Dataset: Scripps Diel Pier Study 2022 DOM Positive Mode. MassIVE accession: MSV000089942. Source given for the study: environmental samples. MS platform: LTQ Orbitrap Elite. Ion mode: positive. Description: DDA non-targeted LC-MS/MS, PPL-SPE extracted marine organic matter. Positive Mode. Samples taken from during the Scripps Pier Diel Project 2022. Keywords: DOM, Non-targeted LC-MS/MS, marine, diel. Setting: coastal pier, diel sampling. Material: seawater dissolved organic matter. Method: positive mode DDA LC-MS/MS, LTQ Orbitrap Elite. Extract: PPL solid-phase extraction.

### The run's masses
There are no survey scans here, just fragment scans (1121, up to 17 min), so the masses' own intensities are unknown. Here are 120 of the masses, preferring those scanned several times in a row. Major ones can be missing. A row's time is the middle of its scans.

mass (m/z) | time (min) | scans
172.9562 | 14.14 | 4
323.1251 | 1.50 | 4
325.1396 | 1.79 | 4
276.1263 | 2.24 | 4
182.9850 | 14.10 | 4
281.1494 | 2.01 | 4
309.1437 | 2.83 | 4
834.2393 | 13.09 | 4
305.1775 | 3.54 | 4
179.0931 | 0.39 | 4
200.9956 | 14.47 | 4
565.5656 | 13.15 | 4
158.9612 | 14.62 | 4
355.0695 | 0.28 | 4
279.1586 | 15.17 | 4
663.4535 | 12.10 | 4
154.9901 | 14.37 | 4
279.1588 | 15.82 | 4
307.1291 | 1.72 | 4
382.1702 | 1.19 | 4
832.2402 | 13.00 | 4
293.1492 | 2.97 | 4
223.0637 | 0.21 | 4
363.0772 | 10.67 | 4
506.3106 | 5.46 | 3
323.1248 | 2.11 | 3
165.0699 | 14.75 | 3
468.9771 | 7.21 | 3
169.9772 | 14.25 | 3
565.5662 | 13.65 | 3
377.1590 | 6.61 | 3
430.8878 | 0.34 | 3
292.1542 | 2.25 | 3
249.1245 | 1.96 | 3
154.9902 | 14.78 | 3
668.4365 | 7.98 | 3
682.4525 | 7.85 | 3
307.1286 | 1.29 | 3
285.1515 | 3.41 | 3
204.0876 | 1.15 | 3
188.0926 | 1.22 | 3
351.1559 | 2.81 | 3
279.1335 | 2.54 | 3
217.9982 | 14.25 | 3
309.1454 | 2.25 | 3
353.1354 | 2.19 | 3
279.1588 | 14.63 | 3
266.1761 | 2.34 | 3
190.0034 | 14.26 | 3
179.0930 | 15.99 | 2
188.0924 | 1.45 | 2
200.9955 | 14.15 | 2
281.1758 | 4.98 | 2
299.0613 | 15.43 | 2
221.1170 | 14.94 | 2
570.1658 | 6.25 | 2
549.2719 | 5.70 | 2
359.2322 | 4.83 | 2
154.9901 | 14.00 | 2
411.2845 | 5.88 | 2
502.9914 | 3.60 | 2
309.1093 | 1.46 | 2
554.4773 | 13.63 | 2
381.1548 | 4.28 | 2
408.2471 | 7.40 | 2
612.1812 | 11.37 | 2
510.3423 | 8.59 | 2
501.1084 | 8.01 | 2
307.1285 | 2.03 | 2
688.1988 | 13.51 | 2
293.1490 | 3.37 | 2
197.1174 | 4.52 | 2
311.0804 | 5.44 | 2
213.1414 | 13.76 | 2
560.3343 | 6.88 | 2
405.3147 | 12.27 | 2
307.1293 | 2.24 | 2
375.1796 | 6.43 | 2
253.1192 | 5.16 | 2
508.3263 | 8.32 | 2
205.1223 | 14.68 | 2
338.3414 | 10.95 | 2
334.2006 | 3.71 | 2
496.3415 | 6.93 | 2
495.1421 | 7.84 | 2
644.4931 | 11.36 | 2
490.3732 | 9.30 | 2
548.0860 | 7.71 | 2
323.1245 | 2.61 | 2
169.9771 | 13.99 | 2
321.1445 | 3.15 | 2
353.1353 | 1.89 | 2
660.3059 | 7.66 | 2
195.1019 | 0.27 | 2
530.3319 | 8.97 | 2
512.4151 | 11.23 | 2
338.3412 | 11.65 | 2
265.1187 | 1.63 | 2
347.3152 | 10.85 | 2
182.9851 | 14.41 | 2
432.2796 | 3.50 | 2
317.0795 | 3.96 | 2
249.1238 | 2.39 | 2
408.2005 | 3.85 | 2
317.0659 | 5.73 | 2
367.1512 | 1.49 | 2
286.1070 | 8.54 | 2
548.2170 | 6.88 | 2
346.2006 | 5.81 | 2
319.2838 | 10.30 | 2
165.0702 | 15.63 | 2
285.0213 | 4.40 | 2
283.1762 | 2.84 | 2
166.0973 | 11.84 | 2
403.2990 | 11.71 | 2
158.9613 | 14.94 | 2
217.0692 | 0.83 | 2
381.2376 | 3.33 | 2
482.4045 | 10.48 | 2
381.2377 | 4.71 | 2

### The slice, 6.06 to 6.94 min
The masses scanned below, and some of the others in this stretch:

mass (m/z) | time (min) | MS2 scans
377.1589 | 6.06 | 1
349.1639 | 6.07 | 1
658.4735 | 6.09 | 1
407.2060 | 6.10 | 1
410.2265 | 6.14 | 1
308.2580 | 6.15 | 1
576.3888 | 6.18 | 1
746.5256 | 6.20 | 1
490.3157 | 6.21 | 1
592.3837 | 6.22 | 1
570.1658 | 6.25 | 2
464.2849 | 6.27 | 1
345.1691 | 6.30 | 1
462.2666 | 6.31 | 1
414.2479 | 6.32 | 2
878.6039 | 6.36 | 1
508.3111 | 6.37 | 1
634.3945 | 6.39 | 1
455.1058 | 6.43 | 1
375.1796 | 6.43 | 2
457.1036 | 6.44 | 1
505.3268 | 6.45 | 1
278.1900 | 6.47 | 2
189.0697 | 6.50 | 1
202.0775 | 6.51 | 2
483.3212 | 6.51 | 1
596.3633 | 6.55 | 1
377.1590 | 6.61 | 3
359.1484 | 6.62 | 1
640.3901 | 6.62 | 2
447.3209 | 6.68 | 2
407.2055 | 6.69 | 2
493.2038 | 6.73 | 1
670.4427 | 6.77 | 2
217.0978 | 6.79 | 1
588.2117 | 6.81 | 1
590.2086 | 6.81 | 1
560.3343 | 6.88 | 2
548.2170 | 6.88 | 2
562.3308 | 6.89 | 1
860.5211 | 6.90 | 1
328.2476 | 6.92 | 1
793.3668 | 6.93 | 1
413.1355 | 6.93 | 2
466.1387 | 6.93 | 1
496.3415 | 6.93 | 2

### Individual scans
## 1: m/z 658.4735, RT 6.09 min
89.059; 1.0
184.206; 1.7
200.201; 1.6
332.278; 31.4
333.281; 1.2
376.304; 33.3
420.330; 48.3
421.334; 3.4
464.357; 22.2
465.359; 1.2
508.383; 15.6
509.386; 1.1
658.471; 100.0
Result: Ion formula probably C32H68NO12+.
Structure candidates for C32H67NO12 [M+H]+, most likely first: 0.16 CCCCCCCCN(CCOCCOCCOCCOCCOCCO)CCOCCOCCOCCOCCOCCO (in silico); 0.84 none of these
Fragment ions: 332.278 = C18H38NO4+; 376.304 = C20H42NO5+; 420.330 = C22H46NO6+; 464.357 = C24H50NO7+ loss of C8H18O5; 508.383 = C26H54NO8+ loss of C6H14O4; 658.471 = C32H68NO12+ (precursor)

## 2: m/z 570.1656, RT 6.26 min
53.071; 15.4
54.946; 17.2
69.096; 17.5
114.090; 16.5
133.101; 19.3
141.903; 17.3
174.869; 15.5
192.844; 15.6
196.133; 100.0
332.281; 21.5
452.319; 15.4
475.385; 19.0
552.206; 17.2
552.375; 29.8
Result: Ion formula C21H32NO17+; adduct and structure open. This scan alone may not settle the call.

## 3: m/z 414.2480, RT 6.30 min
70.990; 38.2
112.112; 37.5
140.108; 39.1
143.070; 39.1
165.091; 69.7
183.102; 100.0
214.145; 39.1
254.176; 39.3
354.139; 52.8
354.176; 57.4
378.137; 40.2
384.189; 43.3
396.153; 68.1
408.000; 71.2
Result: Ion formula probably C21H36NO7+. This scan alone may not settle the call.

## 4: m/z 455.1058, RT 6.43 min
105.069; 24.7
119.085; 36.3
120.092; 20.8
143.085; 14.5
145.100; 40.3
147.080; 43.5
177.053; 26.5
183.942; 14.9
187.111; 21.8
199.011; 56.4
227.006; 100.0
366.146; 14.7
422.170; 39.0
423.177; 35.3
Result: Ion formula probably C21H28BrO6+.
Fragment ions: 105.069 = C8H9+; 119.085 = C9H11+; 120.092 = C9H12+•; 143.085 = C11H11+; 145.100 = C11H13+; 147.080 = C10H11O+; 177.053 = C10H9O3+; 187.111 = C13H15O+; 199.011 = C9H12Br+; 227.006 = C10H12BrO+

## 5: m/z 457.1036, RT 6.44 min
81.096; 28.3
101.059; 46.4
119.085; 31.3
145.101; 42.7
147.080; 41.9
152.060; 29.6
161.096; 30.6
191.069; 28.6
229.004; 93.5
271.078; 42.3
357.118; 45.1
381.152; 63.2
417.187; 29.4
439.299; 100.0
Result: By mass alone: 145.101 C11H13+, 119.085 C9H11+.

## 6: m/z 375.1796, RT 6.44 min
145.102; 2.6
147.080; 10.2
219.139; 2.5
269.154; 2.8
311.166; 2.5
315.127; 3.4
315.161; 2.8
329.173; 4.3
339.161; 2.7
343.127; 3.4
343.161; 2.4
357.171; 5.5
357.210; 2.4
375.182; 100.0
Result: Losses from the precursor: CH2O2 to 329.173.

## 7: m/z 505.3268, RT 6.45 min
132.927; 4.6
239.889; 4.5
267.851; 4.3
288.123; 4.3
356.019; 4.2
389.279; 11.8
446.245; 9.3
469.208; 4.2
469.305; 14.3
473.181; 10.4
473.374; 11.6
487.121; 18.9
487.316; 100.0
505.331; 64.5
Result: C28H45N2O6+; most likely C28H44N2O6 as [M+H]+. No structure assigned. This scan alone may not settle the call.
Fragment ions: 389.279 = C23H37N2O3+ loss of C5H8O3; 469.305 = C28H41N2O4+ loss of 2 H2O; 487.316 = C28H43N2O5+ loss of H2O

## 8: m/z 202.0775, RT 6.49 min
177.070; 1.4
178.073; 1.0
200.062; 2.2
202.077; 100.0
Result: Reads as calcium adduct ion (CaC10H14N2+).

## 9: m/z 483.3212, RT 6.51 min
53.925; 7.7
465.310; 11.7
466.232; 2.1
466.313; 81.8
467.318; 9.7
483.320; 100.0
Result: Ion formula probably C29H43N2O4+.

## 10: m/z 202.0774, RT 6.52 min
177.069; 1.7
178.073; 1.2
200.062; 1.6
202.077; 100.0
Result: Reads as calcium adduct ion (CaC10H14N2+).

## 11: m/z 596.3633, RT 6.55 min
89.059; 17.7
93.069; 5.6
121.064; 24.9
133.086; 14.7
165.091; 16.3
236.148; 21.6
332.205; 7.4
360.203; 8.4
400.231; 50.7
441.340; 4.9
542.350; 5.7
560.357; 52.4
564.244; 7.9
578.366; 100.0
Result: Ion formula C28H54NO12+; adduct and structure open. This scan alone may not settle the call.

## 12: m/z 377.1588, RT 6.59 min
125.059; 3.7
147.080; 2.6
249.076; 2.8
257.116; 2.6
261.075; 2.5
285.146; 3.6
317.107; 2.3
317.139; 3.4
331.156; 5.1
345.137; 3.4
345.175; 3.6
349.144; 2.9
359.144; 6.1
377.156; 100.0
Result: Ion formula C20H25O7+; adduct and structure open.

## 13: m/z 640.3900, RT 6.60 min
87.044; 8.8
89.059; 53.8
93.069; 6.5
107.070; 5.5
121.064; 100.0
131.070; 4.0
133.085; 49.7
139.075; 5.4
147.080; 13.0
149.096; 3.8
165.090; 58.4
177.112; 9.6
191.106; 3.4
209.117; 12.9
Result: [M+NH4]+ of C30H54O13, probably OCCOCCOCCOCCOCCOCCOCCOCCOCCOCCOCCOCCOc1ccccc1.
Structure candidates for C30H54O13 [M+NH4]+, most likely first: 0.75 OCCOCCOCCOCCOCCOCCOCCOCCOCCOCCOCCOCCOc1ccccc1; 0.25 none of these
Fragment ions: 87.044 = C4H7O2+; 89.059 = C4H9O2+ (*CCOCCO); 93.069 = C7H9+; 107.070 = C4H11O3+ (*OCCOCCO); 121.064 = C8H9O+ (*CCOc1ccccc1); 133.085 = C6H13O3+ (*CCOCCOCCO); 139.075 = C8H11O2+ (*OCCOc1ccccc1); 147.080 = C10H11O+; 165.090 = C10H13O2+ (*CCOCCOc1ccccc1); 177.112 = C8H17O4+ (*CCOCCOCCOCCO); 209.117 = C12H17O3+ (*CCOCCOCCOc1ccccc1)

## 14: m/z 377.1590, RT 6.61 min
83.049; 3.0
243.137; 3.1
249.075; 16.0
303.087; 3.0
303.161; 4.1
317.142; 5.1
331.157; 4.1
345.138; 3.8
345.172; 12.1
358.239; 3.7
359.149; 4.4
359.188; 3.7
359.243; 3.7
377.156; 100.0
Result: Ion formula C20H25O7+; adduct and structure open.

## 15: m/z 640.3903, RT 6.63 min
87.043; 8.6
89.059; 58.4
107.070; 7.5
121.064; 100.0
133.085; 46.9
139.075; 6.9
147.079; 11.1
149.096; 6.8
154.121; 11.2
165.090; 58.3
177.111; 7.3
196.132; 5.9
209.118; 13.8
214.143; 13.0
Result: [M+NH4]+ of C30H54O13, probably OCCOCCOCCOCCOCCOCCOCCOCCOCCOCCOCCOCCOc1ccccc1. Class: Phenol ethers.
Structure candidates for C30H54O13 [M+NH4]+, most likely first: 0.73 OCCOCCOCCOCCOCCOCCOCCOCCOCCOCCOCCOCCOc1ccccc1; 0.27 none of these
Fragment ions: 87.043 = C4H7O2+; 89.059 = C4H9O2+ (*CCOCCO); 107.070 = C4H11O3+ (*OCCOCCO); 121.064 = C8H9O+ (*CCOc1ccccc1); 133.085 = C6H13O3+ (*CCOCCOCCO); 139.075 = C8H11O2+ (*OCCOc1ccccc1); 147.079 = C10H11O+; 149.096 = C10H13O+; 154.121 = C9H16NO+; 165.090 = C10H13O2+ (*CCOCCOc1ccccc1); 177.111 = C8H17O4+ (*CCOCCOCCOCCO); 196.132 = C11H18NO2+; 214.143 = C11H20NO3+

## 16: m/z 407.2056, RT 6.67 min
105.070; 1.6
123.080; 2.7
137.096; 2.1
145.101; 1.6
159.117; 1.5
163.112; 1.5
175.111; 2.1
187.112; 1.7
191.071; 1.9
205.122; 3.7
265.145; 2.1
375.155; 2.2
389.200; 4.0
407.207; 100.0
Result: By mass alone: 163.112 C11H15O+, 137.096 C9H13O+, 123.080 C8H11O+, 105.070 C8H9+.

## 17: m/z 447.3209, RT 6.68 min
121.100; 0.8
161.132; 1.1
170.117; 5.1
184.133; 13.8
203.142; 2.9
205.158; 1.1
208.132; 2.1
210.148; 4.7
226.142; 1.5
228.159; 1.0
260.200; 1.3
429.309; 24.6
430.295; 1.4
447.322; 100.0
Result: Ion formula C26H43N2O4+; adduct and structure open.
Structure candidates for C26H42N2O4 [M+H]+, most likely first: 0.23 CC(C=CC1CC2(CO2)CC(CN)O1)=CCC1OC(C)C(NC(=O)C=CC(C)C)CC1C; 0.03 CC1=NC2CCCCCCCC(=O)OC3CCC(CCCCCC(=O)OC1CC2)N=C3C (in silico); 0.74 none of these
Fragment ions: 161.132 = C12H17+; 170.117 = C9H16NO2+; 184.133 = C10H18NO2+; 203.142 = C14H19O+; 205.158 = C14H21O+; 208.132 = C12H18NO2+; 210.148 = C12H20NO2+; 226.142 = C12H20NO3+; 260.200 = C17H26NO+ loss of C9H17NO3; 429.309 = C26H41N2O3+ loss of H2O; 447.322 = C26H43N2O4+ (precursor)

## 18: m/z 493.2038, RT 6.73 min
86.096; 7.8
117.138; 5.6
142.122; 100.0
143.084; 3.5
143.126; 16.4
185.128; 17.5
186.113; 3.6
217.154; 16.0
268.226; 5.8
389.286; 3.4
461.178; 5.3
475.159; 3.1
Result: By mass alone: 142.122 C8H16NO+, 117.138 C6H17N2+, 86.096 C5H12N+.

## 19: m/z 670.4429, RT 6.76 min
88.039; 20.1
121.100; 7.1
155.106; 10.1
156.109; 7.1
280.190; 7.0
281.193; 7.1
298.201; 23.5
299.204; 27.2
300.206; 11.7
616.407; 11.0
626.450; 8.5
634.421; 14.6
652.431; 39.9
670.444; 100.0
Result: Ion formula probably C36H62NO10+. The selected precursor is its M+2 isotope peak.

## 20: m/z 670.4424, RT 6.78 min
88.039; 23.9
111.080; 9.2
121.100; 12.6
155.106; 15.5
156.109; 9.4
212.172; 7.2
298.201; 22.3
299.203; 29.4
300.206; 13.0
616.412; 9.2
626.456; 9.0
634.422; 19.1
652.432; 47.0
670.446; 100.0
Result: Ion formula probably C36H62NO10+. The selected precursor is its M+2 isotope peak.

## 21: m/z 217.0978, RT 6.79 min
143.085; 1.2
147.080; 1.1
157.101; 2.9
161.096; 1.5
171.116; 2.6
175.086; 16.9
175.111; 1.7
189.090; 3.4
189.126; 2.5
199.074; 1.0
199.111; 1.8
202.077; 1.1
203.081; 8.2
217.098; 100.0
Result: Losses from the precursor: C2H2O to 175.086. By mass alone: 143.085 C11H11+.

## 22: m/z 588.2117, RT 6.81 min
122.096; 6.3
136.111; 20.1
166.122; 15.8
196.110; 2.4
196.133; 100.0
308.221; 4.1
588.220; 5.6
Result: By mass alone: 166.122 C10H16NO+, 136.111 C9H14N+, 122.096 C8H12N+.

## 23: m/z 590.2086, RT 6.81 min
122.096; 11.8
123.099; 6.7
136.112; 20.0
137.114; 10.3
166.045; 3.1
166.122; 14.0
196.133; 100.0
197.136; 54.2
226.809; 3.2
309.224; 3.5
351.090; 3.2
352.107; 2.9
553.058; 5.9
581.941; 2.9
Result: By mass alone: 166.122 C10H16NO+, 136.112 C9H14N+, 122.096 C8H12N+.

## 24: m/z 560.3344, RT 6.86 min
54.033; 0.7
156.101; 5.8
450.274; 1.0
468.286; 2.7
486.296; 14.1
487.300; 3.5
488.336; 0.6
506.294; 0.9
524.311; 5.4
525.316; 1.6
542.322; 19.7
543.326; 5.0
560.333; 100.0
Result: Losses from the precursor: H2O to 542.322, 2 H2O to 524.311. By mass alone: 156.101 C8H14NO2+.

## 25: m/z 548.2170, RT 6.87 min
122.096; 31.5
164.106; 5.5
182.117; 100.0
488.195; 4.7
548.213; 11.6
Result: Tentative formulas, best first: C33H30N3O5+, score 0.34. By mass alone: 164.106 C10H14NO+, 122.096 C8H12N+.

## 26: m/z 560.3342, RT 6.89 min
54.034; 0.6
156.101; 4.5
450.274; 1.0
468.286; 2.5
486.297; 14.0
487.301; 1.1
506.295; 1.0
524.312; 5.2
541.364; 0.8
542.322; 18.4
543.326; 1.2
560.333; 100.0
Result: Tentative formulas, best first: C28H51NO8P+, score 0.61; C35H46NO5+, score 0.30; C33H47NNaO5+, score 0.09. If right, neutral C28H50NO8P, [M+H]+. Assuming C28H51NO8P+: assigned ions: 542.322 C28H49NO7P+, 524.312 C28H47NO6P+, 486.297 C25H45NO6P+, 468.286 C25H43NO5P+, 450.274 C25H41NO4P+, 156.101 C8H14NO2+. Losses from the precursor: H2O to 542.322, 2 H2O to 524.312.

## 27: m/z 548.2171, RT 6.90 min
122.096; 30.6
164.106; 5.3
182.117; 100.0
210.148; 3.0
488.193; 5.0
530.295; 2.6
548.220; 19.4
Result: Tentative formulas, best first: C20H38NO16+, score 0.60; C24H40NO9P2+, score 0.24; C33H30N3O5+, score 0.09. Assuming C20H38NO16+: fragment formulas: 488.193 C18H34NO14+, 182.117 C10H16NO2+, 164.106 C10H14NO+.

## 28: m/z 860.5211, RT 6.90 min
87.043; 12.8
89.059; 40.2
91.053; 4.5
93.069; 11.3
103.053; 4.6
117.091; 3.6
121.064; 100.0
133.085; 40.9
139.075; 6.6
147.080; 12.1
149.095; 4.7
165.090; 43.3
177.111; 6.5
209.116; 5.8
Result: By mass alone: 133.085 C6H13O3+, 121.064 C8H9O+, 93.069 C7H9+, 89.059 C4H9O2+, 87.043 C4H7O2+.

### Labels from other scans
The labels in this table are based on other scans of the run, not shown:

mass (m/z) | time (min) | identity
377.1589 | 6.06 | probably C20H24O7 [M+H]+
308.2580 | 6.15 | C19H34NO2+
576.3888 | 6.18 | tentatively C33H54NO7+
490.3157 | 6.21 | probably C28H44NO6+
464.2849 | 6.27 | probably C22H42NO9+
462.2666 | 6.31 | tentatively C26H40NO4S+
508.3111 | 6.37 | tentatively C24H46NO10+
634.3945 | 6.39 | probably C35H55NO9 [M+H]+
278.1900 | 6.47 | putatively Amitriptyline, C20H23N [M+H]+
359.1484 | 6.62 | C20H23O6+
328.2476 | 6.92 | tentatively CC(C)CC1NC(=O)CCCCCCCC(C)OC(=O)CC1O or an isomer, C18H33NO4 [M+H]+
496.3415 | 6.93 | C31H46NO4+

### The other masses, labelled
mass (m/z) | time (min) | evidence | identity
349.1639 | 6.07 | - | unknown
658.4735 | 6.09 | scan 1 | tentatively C32H68NO12+
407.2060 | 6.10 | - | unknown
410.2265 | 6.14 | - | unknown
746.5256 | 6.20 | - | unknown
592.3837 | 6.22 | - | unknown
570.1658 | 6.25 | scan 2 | probably C21H32NO17+
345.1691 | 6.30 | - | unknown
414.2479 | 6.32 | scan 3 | tentatively C21H36NO7+
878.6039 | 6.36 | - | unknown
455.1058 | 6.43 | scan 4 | tentatively C21H28BrO6+
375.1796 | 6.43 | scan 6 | unknown
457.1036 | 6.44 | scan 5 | unknown
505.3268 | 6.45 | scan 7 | probably C28H44N2O6 [M+H]+
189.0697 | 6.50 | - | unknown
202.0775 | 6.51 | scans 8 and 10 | probably a calcium adduct ion
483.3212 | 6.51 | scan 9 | tentatively C29H43N2O4+
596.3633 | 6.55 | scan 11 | probably C28H54NO12+
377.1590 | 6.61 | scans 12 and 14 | probably C20H25O7+
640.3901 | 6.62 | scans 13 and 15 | likely OCCOCCOCCOCCOCCOCCOCCOCCOCCOCCOCCOCCOc1ccccc1, C30H54O13 [M+NH4]+, usually a lab contaminant
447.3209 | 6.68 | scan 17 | C26H43N2O4+
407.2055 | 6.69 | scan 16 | unknown
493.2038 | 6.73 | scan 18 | unknown
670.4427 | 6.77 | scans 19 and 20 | perhaps an isotope peak of C36H62NO10+
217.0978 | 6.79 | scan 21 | unknown
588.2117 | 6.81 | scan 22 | unknown
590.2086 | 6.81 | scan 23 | unknown
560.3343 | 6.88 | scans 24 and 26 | unknown
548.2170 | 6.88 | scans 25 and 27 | unknown
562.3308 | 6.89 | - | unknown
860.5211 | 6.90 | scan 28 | unknown
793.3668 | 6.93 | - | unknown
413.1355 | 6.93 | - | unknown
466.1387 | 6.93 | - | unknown